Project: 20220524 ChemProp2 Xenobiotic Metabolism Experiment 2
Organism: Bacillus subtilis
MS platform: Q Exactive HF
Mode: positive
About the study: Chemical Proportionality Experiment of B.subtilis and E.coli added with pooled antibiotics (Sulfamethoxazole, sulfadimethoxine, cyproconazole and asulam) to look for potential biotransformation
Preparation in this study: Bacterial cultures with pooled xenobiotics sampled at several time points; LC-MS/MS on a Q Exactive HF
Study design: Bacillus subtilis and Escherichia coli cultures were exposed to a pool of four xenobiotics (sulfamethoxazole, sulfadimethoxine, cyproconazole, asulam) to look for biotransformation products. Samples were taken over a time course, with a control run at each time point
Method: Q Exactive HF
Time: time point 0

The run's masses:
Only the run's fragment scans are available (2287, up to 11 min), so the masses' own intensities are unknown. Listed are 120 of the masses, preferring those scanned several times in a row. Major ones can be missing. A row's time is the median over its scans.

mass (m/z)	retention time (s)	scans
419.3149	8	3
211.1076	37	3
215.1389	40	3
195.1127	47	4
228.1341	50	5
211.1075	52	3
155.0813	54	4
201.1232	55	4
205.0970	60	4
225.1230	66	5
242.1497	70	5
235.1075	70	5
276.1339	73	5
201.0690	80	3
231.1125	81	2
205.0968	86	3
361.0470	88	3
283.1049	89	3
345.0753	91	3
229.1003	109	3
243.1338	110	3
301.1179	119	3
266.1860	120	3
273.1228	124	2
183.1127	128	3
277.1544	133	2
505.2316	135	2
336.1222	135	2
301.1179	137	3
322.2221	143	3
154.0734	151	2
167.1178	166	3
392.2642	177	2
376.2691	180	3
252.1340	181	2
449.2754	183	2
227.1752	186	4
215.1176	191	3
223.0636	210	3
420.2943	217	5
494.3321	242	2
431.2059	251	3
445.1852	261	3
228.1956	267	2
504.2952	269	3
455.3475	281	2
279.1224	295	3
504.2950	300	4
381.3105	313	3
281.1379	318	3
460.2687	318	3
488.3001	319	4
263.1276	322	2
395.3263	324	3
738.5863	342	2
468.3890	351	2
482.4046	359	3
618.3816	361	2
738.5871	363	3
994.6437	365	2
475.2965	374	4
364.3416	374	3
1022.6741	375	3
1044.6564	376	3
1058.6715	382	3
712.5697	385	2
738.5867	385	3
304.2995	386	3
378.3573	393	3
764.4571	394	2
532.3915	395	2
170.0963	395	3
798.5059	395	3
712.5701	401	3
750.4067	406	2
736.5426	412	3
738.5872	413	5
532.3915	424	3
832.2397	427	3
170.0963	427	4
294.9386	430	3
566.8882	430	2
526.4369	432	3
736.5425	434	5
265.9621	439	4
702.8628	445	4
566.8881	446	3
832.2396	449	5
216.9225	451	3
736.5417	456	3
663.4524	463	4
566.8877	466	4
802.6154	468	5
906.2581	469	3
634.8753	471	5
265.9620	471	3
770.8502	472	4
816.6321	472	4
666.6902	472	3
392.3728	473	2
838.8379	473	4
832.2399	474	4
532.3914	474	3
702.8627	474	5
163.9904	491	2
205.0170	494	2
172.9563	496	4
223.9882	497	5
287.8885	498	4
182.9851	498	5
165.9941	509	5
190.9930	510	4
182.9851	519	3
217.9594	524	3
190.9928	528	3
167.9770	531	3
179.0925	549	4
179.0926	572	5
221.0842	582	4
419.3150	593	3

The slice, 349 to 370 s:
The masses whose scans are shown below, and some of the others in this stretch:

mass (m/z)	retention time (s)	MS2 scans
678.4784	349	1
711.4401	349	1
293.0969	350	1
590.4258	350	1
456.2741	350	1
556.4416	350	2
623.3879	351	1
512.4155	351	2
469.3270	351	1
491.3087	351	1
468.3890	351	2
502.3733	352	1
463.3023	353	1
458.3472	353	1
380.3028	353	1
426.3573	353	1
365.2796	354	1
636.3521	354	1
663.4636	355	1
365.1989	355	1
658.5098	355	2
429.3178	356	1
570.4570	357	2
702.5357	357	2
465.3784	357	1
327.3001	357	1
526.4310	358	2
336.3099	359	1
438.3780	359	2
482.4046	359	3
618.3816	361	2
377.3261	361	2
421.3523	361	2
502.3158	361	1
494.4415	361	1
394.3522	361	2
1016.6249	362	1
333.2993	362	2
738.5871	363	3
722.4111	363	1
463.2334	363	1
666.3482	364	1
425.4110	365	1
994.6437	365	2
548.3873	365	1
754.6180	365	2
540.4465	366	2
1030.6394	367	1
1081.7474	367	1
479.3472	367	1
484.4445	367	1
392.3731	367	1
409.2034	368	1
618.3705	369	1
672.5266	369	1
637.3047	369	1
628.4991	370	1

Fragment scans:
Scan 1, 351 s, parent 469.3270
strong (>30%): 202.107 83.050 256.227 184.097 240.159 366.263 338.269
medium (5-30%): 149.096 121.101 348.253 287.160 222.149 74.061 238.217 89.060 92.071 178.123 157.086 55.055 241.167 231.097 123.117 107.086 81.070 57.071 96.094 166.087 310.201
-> Ion formula probably C25H45N2O6+. (p = 0.63).
Peaks: 366.263: C21H36NO4+ | 348.253: C21H34NO3+ | 338.269: C20H36NO3+ | 310.201: C17H28NO4+ | 287.160: C13H23N2O5+ | 256.227: C15H30NO2+ | 240.159: C13H22NO3+ | 238.217: C15H28NO+ | 231.097: C9H15N2O5+ | 222.149: C13H20NO2+ | 202.107: C9H16NO4+ | 184.097: C9H14NO3+ | 178.123: C11H16NO+ | 166.087: C9H12NO2+ | 157.086: C8H13O3+ | 149.096: C10H13O+ | 123.117: C9H15+ | 121.101: C9H13+ | 107.086: C8H11+ | 92.071: C3H10NO2+ | 83.050: C5H7O+ | 81.070: C6H9+ | 74.061: C3H8NO+ | 57.071: C4H9+ | 55.055: C4H7+

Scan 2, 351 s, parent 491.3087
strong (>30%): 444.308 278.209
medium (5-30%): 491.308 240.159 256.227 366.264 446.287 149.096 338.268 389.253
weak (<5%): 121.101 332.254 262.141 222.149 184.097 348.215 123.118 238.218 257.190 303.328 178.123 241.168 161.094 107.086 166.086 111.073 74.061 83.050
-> Ion formula probably C25H44N2NaO6+.

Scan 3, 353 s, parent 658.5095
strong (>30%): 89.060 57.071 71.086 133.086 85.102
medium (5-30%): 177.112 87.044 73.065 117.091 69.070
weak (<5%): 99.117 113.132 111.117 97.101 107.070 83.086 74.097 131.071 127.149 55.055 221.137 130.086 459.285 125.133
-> Tentatively C13-Alcohol-10-ethoxylate, CCCCCCCCCCCCCOCCOCCOCCOCCOCCOCCOCCOCCOCCOCCO or a related isomer (C33H68O11, [M+NH4]+). (p = 0.53). Class: Organooxygen compounds.
Ranked candidates for C33H68O11 [M+NH4]+: C13-Alcohol-10-ethoxylate, CCCCCCCCCCCCCOCCOCCOCCOCCOCCOCCOCCOCCOCCOCCO 38% | CC(C)CCCCCCCCCCOCCOCCOCCOCCOCCOCCOCCOCCOCCOCCO 4% | none of these 58%
Peaks: 177.112: C8H17O4+ | 133.086: C6H13O3+ | 117.091: C6H13O2+ | 99.117: C7H15+ | 89.060: C4H9O2+ | 87.044: C4H7O2+ | 85.102: C6H13+ | 73.065: C4H9O+ | 71.086: C5H11+ | 69.070: C5H9+ | 57.071: C4H9+

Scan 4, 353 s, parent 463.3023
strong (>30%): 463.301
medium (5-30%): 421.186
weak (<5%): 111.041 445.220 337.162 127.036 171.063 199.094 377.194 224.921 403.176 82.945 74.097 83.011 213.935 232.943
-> Ion formula C25H44NaO6+; adduct and structure open. This ion alone may not settle the call.

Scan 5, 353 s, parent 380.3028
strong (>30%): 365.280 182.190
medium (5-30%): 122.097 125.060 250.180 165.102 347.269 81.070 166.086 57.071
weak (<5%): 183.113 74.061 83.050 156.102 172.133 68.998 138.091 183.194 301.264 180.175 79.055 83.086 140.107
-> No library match. No confident formula. By mass alone: 165.102 C9H13N2O+, 125.060 C7H9O2+, 122.097 C8H12N+.

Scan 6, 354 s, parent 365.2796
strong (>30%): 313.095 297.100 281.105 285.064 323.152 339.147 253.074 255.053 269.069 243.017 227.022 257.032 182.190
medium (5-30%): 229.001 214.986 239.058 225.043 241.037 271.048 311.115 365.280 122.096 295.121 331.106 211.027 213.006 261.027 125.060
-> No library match. No confident formula. By mass alone: 125.060 C7H9O2+, 122.096 C8H12N+.

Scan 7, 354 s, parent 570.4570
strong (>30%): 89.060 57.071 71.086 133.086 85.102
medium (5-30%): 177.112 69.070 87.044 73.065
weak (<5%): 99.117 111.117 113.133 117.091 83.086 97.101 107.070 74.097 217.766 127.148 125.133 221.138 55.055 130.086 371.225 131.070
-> Tentatively CCCCCCCCCCCCCOCCOCCOCCOCCOCCOCCOCCOCCO or a related isomer (C29H60O9, [M+NH4]+). (p = 0.52). Class: Organooxygen compounds.
Ranked candidates for C29H60O9 [M+NH4]+: CCCCCCCCCCCCCOCCOCCOCCOCCOCCOCCOCCOCCO 41% | CC(C)CCCCCCCCCCOCCOCCOCCOCCOCCOCCOCCOCCO 10% | none of these 49%
Peaks: 177.112: C8H17O4+ | 133.086: C6H13O3+ | 113.133: C8H17+ | 111.117: C8H15+ | 99.117: C7H15+ | 89.060: C4H9O2+ | 87.044: C4H7O2+ | 85.102: C6H13+ | 73.065: C4H9O+ | 71.086: C5H11+ | 69.070: C5H9+ | 57.071: C4H9+

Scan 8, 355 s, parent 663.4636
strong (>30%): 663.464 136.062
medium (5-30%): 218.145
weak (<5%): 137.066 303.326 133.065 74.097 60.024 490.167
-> Elutes with scan 3, and the two masses fit one molecule, C33H68O11, as [M+NH4]+ there and [M+Na]+ here. That would make the ion C33H68NaO11+.

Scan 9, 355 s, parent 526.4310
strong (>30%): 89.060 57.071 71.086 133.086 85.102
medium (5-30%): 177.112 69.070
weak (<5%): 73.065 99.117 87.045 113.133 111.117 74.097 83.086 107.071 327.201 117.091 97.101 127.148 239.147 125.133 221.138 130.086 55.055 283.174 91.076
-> Tentatively CCCCCCCCCCCCCOCCOCCOCCOCCOCCOCCOCCO or a related isomer (C27H56O8, [M+NH4]+). (p = 0.69). Class: Organooxygen compounds.
Peaks: 99.117: C7H15+ | 87.045: C4H7O2+ | 85.102: C6H13+ | 73.065: C4H9O+ | 71.086: C5H11+ | 69.070: C5H9+ | 57.071: C4H9+

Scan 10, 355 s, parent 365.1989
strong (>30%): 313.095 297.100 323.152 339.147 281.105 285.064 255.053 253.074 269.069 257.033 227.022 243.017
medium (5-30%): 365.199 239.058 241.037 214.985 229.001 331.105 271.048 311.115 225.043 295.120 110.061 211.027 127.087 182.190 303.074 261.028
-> Likely iron adduct ion: FeC16H37O5+. (p = 0.78)

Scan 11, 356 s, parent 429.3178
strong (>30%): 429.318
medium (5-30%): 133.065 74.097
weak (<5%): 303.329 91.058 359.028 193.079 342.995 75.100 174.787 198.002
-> Likely Laureth-5, CCCCCCCCCCCCOCCOCCOCCOCCOCCO or a close isomer (C22H46O6, [M+Na]+). (p = 0.72). Class: Organooxygen compounds. This ion alone may not settle the call.
Peaks: 429.318: precursor | 133.065: C9H9O+

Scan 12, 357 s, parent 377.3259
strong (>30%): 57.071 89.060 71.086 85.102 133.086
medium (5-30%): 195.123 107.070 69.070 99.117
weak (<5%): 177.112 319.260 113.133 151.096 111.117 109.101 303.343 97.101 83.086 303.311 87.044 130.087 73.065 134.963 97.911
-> Tentatively 2-[2-[2-(2-tridecoxyethoxy)ethoxy]ethoxy]ethanol, CCCCCCCCCCCCCOCCOCCOCCOCCO or a related isomer (C21H44O5, [M+H]+). (p = 0.58). Class: Organooxygen compounds.
Peaks: 195.123: C8H19O5+ | 107.070: C4H11O3+ | 99.117: C7H15+ | 85.102: C6H13+ | 71.086: C5H11+ | 69.070: C5H9+ | 57.071: C4H9+

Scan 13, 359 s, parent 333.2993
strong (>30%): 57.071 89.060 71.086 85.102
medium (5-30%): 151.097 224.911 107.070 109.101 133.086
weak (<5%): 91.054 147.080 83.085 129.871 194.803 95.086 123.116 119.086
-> Tentatively 2-[2-(2-tridecoxyethoxy)ethoxy]ethanol, CCCCCCCCCCCCCOCCOCCOCCO or a related isomer (C19H40O4, [M+H]+). (p = 0.63). Class: Organooxygen compounds.
Peaks: 151.097: C6H15O4+ | 109.101: C8H13+ | 107.070: C4H11O3+ | 91.054: C7H7+ | 85.102: C6H13+ | 71.086: C5H11+ | 57.071: C4H9+

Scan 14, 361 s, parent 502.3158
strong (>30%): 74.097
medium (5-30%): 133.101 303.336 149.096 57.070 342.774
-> Ion formula C29H44NO6+; adduct and structure open. (p = 0.98). Class: Benzene and substituted derivatives. A better scan would help confirm this.
Peaks: 149.096: C10H13O+ | 133.101: C10H13+ | 57.070: C4H9+

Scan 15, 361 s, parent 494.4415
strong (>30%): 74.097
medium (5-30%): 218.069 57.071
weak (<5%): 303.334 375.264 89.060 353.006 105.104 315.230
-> Ion formula probably C27H60NO6+. This spectrum alone may not be enough to confirm it. (p = 0.54).
Peaks: 57.071: C4H9+

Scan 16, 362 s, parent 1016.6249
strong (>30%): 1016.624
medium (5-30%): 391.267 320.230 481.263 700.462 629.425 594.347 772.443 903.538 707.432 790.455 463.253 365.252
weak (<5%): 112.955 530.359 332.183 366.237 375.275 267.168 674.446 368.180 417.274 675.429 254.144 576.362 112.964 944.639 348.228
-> Tentatively Lipopeptide NO, CC(C)CCCCCCC1CC(=O)NC(CCC(=O)O)C(=O)NC(CC(C)C)C(=O)NC(CC(C)C)C(=O)NC(C(C)C)C(=O)NC(CC(=O)O)C(=O)NC(CC(C)C)C(=O)NC(CC(C)C)C(=O)O1 or a related isomer (C50H87N7O13, [M+Na]+). (p = 0.53). Class: Peptidomimetics.
Ranked candidates for C50H87N7O13 [M+Na]+: Lipopeptide NO, CC(C)CCCCCCC1CC(=O)NC(CCC(=O)O)C(=O)NC(CC(C)C)C(=O)NC(CC(C)C)C(=O)NC(C(C)C)C(=O)NC(CC(=O)O)C(=O)NC(CC(C)C)C(=O)NC(CC(C)C)C(=O)O1 16% | CCCCCCCCCC1CC(=O)NC(CCC(=O)O)C(=O)NC(CC(C)C)C(=O)NC(CC(C)C)C(=O)NC(C(C)C)C(=O)NC(CC(=O)O)C(=O)NC(CC(C)C)C(=O)NC(CC(C)C)C(=O)O1 9% | CCC(C)C1NC(=O)C(CC(C)C)NC(=O)C(CC(=O)O)NC(=O)C(C(C)C)NC(=O)C(CC(C)C)NC(=O)C(CC(C)C)NC(=O)C(CCC(=O)O)NC(=O)CC(CCCCCCC(C)C)OC1=O (in silico) 3% | none of these 72%
Peaks: 1016.624: precursor | 944.639: C48H87N7NaO10+ (C2O3 lost) | 375.275: C21H35N4O2+ | 365.252: C17H34N4NaO3+ | 348.228: C19H30N3O3+ | 320.230: C16H31N3NaO2+ | 267.168: C12H24N2NaO3+

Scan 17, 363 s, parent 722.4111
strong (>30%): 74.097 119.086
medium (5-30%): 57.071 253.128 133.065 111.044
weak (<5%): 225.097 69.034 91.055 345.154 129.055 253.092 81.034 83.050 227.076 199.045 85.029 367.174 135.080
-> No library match. No confident formula. By mass alone: 119.086 C9H11+, 111.044 C6H7O2+.

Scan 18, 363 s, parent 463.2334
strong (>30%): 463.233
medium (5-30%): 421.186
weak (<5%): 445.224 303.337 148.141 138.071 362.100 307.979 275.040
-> Ion formula probably C26H31N4O4+. (p = 0.59).
Ranked candidates for C26H30N4O4 [M+H]+: Cc1c(-c2noc(-c3ccc(OC(C)C)c(C#N)c3)n2)ccc2c1CCN(CC(O)CO)CC2 17% | none of these 83%
Peaks: 463.233: precursor | 445.224: C26H29N4O3+ (H2O lost) | 421.186: C23H25N4O4+ (C3H6 lost)

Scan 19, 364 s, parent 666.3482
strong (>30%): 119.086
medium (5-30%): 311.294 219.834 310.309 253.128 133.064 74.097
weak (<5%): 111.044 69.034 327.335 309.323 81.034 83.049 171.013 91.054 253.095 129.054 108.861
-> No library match. No confident formula. By mass alone: 133.064 C9H9O+, 119.086 C9H11+, 74.097 C4H12N+.

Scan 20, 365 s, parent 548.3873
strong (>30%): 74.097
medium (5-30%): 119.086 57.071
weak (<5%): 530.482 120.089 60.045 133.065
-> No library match. No confident formula. By mass alone: 119.086 C9H11+, 74.097 C4H12N+.

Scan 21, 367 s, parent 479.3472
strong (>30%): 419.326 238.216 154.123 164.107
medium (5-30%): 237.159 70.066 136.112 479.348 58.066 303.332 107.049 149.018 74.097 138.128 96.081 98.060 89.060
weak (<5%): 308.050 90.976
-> Ion formula probably C27H47N2O5+. (p = 0.59).
Peaks: 479.348: precursor | 419.326: C25H43N2O3+ (C2H4O2 lost) | 238.216: C15H28NO+ | 164.107: C10H14NO+ | 154.123: C9H16NO+ | 138.128: C9H16N+ | 136.112: C9H14N+ | 107.049: C7H7O+ | 98.060: C5H8NO+ | 96.081: C6H10N+ | 74.097: C4H12N+ | 70.066: C4H8N+ | 58.066: C3H8N+

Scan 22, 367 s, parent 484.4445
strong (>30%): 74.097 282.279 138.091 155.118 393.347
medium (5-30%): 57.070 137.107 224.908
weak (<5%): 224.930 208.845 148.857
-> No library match. No confident formula. By mass alone: 155.118 C8H15N2O+, 138.091 C8H12NO+, 137.107 C8H13N2+.

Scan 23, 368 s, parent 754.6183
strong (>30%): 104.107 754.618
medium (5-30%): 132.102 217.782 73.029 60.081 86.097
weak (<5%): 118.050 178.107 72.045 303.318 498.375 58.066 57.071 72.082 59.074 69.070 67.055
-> Ion formula probably C44H84NO8+.
Peaks: 754.618: precursor | 132.102: C6H14NO2+ | 118.050: C4H8NO3+ | 104.107: C5H14NO+ | 86.097: C5H12N+ | 73.029: C3H5O2+ | 60.081: C3H10N+

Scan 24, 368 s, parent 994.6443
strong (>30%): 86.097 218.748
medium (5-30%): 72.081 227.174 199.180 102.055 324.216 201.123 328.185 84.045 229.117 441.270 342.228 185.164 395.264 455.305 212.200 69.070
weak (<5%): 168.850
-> Elutes with scan 16, and together they fit one molecule, C50H87N7O13, as [M+Na]+ there and [M+H]+ here. So this ion is probably C50H88N7O13+.
Peaks: 455.305: C31H39N2O+ | 441.270: C20H41O10+ | 395.264: C19H39O8+ | 324.216: C16H28N4O3+• | 229.117: C8H15N5O3+• | 212.200: C13H26NO+ | 201.123: C9H17N2O3+ | 199.180: C11H23N2O+ | 185.164: C10H21N2O+ | 102.055: C4H8NO2+ | 86.097: C5H12N+ | 84.045: C4H6NO+ | 72.081: C4H10N+ | 69.070: C5H9+

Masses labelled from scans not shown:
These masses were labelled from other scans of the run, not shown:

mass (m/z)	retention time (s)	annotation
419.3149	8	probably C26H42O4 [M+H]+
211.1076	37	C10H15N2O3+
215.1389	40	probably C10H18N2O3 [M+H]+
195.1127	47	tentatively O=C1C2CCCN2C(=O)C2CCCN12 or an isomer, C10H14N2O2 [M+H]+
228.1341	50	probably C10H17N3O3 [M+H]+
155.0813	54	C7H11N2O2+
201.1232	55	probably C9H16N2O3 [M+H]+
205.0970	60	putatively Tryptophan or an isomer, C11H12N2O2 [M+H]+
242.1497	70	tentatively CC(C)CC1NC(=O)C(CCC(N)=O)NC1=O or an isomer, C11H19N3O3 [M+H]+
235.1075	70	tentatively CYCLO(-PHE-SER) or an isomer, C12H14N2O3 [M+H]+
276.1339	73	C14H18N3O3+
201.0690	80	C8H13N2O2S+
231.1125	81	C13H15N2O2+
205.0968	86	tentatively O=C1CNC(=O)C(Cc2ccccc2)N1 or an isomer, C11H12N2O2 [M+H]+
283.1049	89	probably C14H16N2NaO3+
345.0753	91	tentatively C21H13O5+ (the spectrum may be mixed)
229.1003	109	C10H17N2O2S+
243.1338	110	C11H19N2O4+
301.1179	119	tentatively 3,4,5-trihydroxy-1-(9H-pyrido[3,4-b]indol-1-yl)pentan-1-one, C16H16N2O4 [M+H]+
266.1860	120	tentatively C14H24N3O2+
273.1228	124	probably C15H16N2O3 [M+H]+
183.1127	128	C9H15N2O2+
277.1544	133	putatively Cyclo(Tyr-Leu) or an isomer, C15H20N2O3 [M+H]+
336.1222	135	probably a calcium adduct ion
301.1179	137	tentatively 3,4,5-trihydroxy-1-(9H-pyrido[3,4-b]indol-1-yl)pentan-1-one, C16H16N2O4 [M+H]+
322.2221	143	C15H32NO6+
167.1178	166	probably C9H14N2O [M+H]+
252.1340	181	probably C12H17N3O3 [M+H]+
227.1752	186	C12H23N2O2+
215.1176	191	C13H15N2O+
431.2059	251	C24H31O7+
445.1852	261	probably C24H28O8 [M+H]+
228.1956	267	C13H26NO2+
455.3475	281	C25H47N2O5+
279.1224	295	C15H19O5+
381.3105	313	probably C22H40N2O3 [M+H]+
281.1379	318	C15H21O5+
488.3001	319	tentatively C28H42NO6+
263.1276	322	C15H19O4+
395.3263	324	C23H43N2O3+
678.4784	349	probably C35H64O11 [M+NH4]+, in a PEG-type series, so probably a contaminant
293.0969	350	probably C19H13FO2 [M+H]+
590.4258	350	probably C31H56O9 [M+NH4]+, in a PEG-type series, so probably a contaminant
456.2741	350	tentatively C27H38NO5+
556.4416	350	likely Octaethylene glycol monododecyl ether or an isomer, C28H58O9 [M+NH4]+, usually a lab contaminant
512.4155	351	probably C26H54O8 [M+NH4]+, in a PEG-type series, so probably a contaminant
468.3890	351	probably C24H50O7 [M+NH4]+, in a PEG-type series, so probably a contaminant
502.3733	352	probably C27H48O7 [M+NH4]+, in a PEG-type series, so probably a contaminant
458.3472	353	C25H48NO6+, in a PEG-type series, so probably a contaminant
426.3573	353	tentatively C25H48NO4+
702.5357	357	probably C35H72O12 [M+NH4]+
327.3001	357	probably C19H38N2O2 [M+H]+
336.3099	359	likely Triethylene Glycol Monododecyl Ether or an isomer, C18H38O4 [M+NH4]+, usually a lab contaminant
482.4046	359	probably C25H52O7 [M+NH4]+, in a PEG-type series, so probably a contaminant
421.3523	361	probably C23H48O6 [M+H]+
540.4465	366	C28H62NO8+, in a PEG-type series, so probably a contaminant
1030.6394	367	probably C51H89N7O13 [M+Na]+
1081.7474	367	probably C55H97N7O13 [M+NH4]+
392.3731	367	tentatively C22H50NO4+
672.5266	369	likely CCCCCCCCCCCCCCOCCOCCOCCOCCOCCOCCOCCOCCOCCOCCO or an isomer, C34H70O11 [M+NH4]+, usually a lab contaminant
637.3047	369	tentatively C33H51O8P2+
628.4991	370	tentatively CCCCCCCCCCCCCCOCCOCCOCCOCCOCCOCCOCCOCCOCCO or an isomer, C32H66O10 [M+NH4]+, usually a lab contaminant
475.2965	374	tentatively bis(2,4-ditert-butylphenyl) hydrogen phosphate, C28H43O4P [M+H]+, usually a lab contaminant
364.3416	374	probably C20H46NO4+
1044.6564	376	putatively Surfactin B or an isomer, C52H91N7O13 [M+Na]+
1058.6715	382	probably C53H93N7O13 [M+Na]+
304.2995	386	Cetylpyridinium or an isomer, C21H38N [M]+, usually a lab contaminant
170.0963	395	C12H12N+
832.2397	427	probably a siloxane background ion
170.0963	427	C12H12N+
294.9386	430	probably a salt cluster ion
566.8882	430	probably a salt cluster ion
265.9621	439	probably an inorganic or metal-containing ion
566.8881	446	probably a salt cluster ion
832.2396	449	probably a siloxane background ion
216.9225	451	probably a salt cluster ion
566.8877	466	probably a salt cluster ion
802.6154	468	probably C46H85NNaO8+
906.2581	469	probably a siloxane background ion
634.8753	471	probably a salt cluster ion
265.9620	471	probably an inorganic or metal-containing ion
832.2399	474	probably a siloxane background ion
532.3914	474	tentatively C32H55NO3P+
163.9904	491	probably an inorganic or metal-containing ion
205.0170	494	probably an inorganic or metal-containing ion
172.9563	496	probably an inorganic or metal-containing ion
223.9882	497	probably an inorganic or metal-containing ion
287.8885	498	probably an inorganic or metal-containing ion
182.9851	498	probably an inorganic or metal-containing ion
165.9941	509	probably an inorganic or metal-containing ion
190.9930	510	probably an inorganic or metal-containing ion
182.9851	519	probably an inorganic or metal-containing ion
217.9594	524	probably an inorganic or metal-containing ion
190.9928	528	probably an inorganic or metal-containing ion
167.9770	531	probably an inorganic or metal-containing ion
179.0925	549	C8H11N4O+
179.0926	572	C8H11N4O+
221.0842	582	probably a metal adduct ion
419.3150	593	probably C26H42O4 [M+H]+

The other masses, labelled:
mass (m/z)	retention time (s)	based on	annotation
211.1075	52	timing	probably [M+H-NH3]+ of the molecule that gives 228.1341 (C10H17N3O3)
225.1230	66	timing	probably [M+H-NH3]+ of the molecule that gives 242.1497 (tentatively CC(C)CC1NC(=O)C(CCC(N)=O)NC1=O or an isomer)
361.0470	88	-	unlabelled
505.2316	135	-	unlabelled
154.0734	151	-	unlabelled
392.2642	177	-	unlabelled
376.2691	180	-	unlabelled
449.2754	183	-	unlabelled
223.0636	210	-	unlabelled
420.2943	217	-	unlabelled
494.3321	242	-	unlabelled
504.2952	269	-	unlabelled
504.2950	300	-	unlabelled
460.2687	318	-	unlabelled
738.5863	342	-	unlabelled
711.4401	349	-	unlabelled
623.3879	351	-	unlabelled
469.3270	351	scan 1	tentatively C25H45N2O6+
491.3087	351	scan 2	tentatively C25H44N2NaO6+
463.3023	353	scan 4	probably C25H44NaO6+
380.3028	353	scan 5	unlabelled
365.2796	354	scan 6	unlabelled
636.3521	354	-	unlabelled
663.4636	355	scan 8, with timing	probably [M+Na]+ of the molecule that gives 658.5098 (tentatively C13-Alcohol-10-ethoxylate or an isomer), usually a lab contaminant
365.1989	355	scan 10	probably an iron adduct ion
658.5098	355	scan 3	tentatively C13-Alcohol-10-ethoxylate or an isomer, C33H68O11 [M+NH4]+, usually a lab contaminant
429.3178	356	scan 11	likely Laureth-5 or an isomer, C22H46O6 [M+Na]+, usually a lab contaminant
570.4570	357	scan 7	tentatively CCCCCCCCCCCCCOCCOCCOCCOCCOCCOCCOCCOCCO or an isomer, C29H60O9 [M+NH4]+, usually a lab contaminant
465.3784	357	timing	probably [M+H]+ of the molecule that gives 482.4046 (C25H52O7), in a PEG-type series, so probably a contaminant
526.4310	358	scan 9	tentatively CCCCCCCCCCCCCOCCOCCOCCOCCOCCOCCOCCO or an isomer, C27H56O8 [M+NH4]+, usually a lab contaminant
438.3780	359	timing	probably [M+NH4]+ of the molecule that gives 421.3523 (C23H48O6)
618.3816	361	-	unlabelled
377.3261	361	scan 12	tentatively 2-[2-[2-(2-tridecoxyethoxy)ethoxy]ethoxy]ethanol or an isomer, C21H44O5 [M+H]+, usually a lab contaminant
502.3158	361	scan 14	probably C29H44NO6+
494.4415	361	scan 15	tentatively C27H60NO6+
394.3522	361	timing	probably [M+NH4]+ of the molecule that gives 377.3261 (C21H44O5), usually a lab contaminant
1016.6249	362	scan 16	tentatively Lipopeptide NO or an isomer, C50H87N7O13 [M+Na]+
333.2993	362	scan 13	tentatively 2-[2-(2-tridecoxyethoxy)ethoxy]ethanol or an isomer, C19H40O4 [M+H]+, usually a lab contaminant
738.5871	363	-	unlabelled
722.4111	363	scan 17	unlabelled
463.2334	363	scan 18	tentatively C26H31N4O4+
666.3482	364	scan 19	unlabelled
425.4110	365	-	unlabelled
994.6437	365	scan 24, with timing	probably [M+H]+ of the molecule that gives 1016.6249 (tentatively Lipopeptide NO or an isomer)
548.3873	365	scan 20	unlabelled
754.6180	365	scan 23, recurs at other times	tentatively C44H84NO8+ (perhaps background, or a peak's tail)
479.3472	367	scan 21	tentatively C27H47N2O5+
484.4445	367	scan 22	unlabelled
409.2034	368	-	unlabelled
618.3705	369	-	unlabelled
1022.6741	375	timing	probably [M+H]+ of the molecule that gives 1044.6564 (putatively Surfactin B or an isomer)
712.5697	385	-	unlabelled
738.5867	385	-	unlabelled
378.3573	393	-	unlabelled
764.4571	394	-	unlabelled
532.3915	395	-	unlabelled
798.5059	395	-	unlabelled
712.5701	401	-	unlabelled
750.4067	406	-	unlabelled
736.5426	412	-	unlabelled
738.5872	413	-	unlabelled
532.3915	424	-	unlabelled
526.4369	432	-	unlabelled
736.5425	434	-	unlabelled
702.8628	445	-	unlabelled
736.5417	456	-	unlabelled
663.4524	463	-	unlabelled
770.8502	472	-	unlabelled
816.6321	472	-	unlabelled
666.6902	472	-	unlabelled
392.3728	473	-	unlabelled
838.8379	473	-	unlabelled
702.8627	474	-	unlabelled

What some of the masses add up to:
- At 50 s, 2 masses probably come from one molecule, C10H17N3O3: 228.1341 [M+H]+ and 211.1075 [M+H-NH3]+.
- At 70 s, 2 masses probably come from one molecule, tentatively CC(C)CC1NC(=O)C(CCC(N)=O)NC1=O or an isomer (C11H19N3O3): 242.1497 [M+H]+ and 225.1230 [M+H-NH3]+.
- At 355 s, 2 masses probably come from one molecule, tentatively C13-Alcohol-10-ethoxylate or an isomer (C33H68O11), usually a lab contaminant: 658.5098 [M+NH4]+ and 663.4636 [M+Na]+.
- At 359 s, 2 masses probably come from one molecule, C25H52O7, in a PEG-type series, so probably a contaminant: 482.4046 [M+NH4]+ and 465.3784 [M+H]+.
- At 361 s, 2 masses probably come from one molecule, tentatively 2-[2-[2-(2-tridecoxyethoxy)ethoxy]ethoxy]ethanol or an isomer (C21H44O5), usually a lab contaminant: 377.3261 [M+H]+ and 394.3522 [M+NH4]+.
- At 361 s, 2 masses probably come from one molecule, C23H48O6: 421.3523 [M+H]+ and 438.3780 [M+NH4]+.
- At 362 s, 2 masses probably come from one molecule, tentatively Lipopeptide NO or an isomer (C50H87N7O13): 1016.6249 [M+Na]+ and 994.6437 [M+H]+.
- At 376 s, 2 masses probably come from one molecule, putatively Surfactin B or an isomer (C52H91N7O13): 1044.6564 [M+Na]+ and 1022.6741 [M+H]+.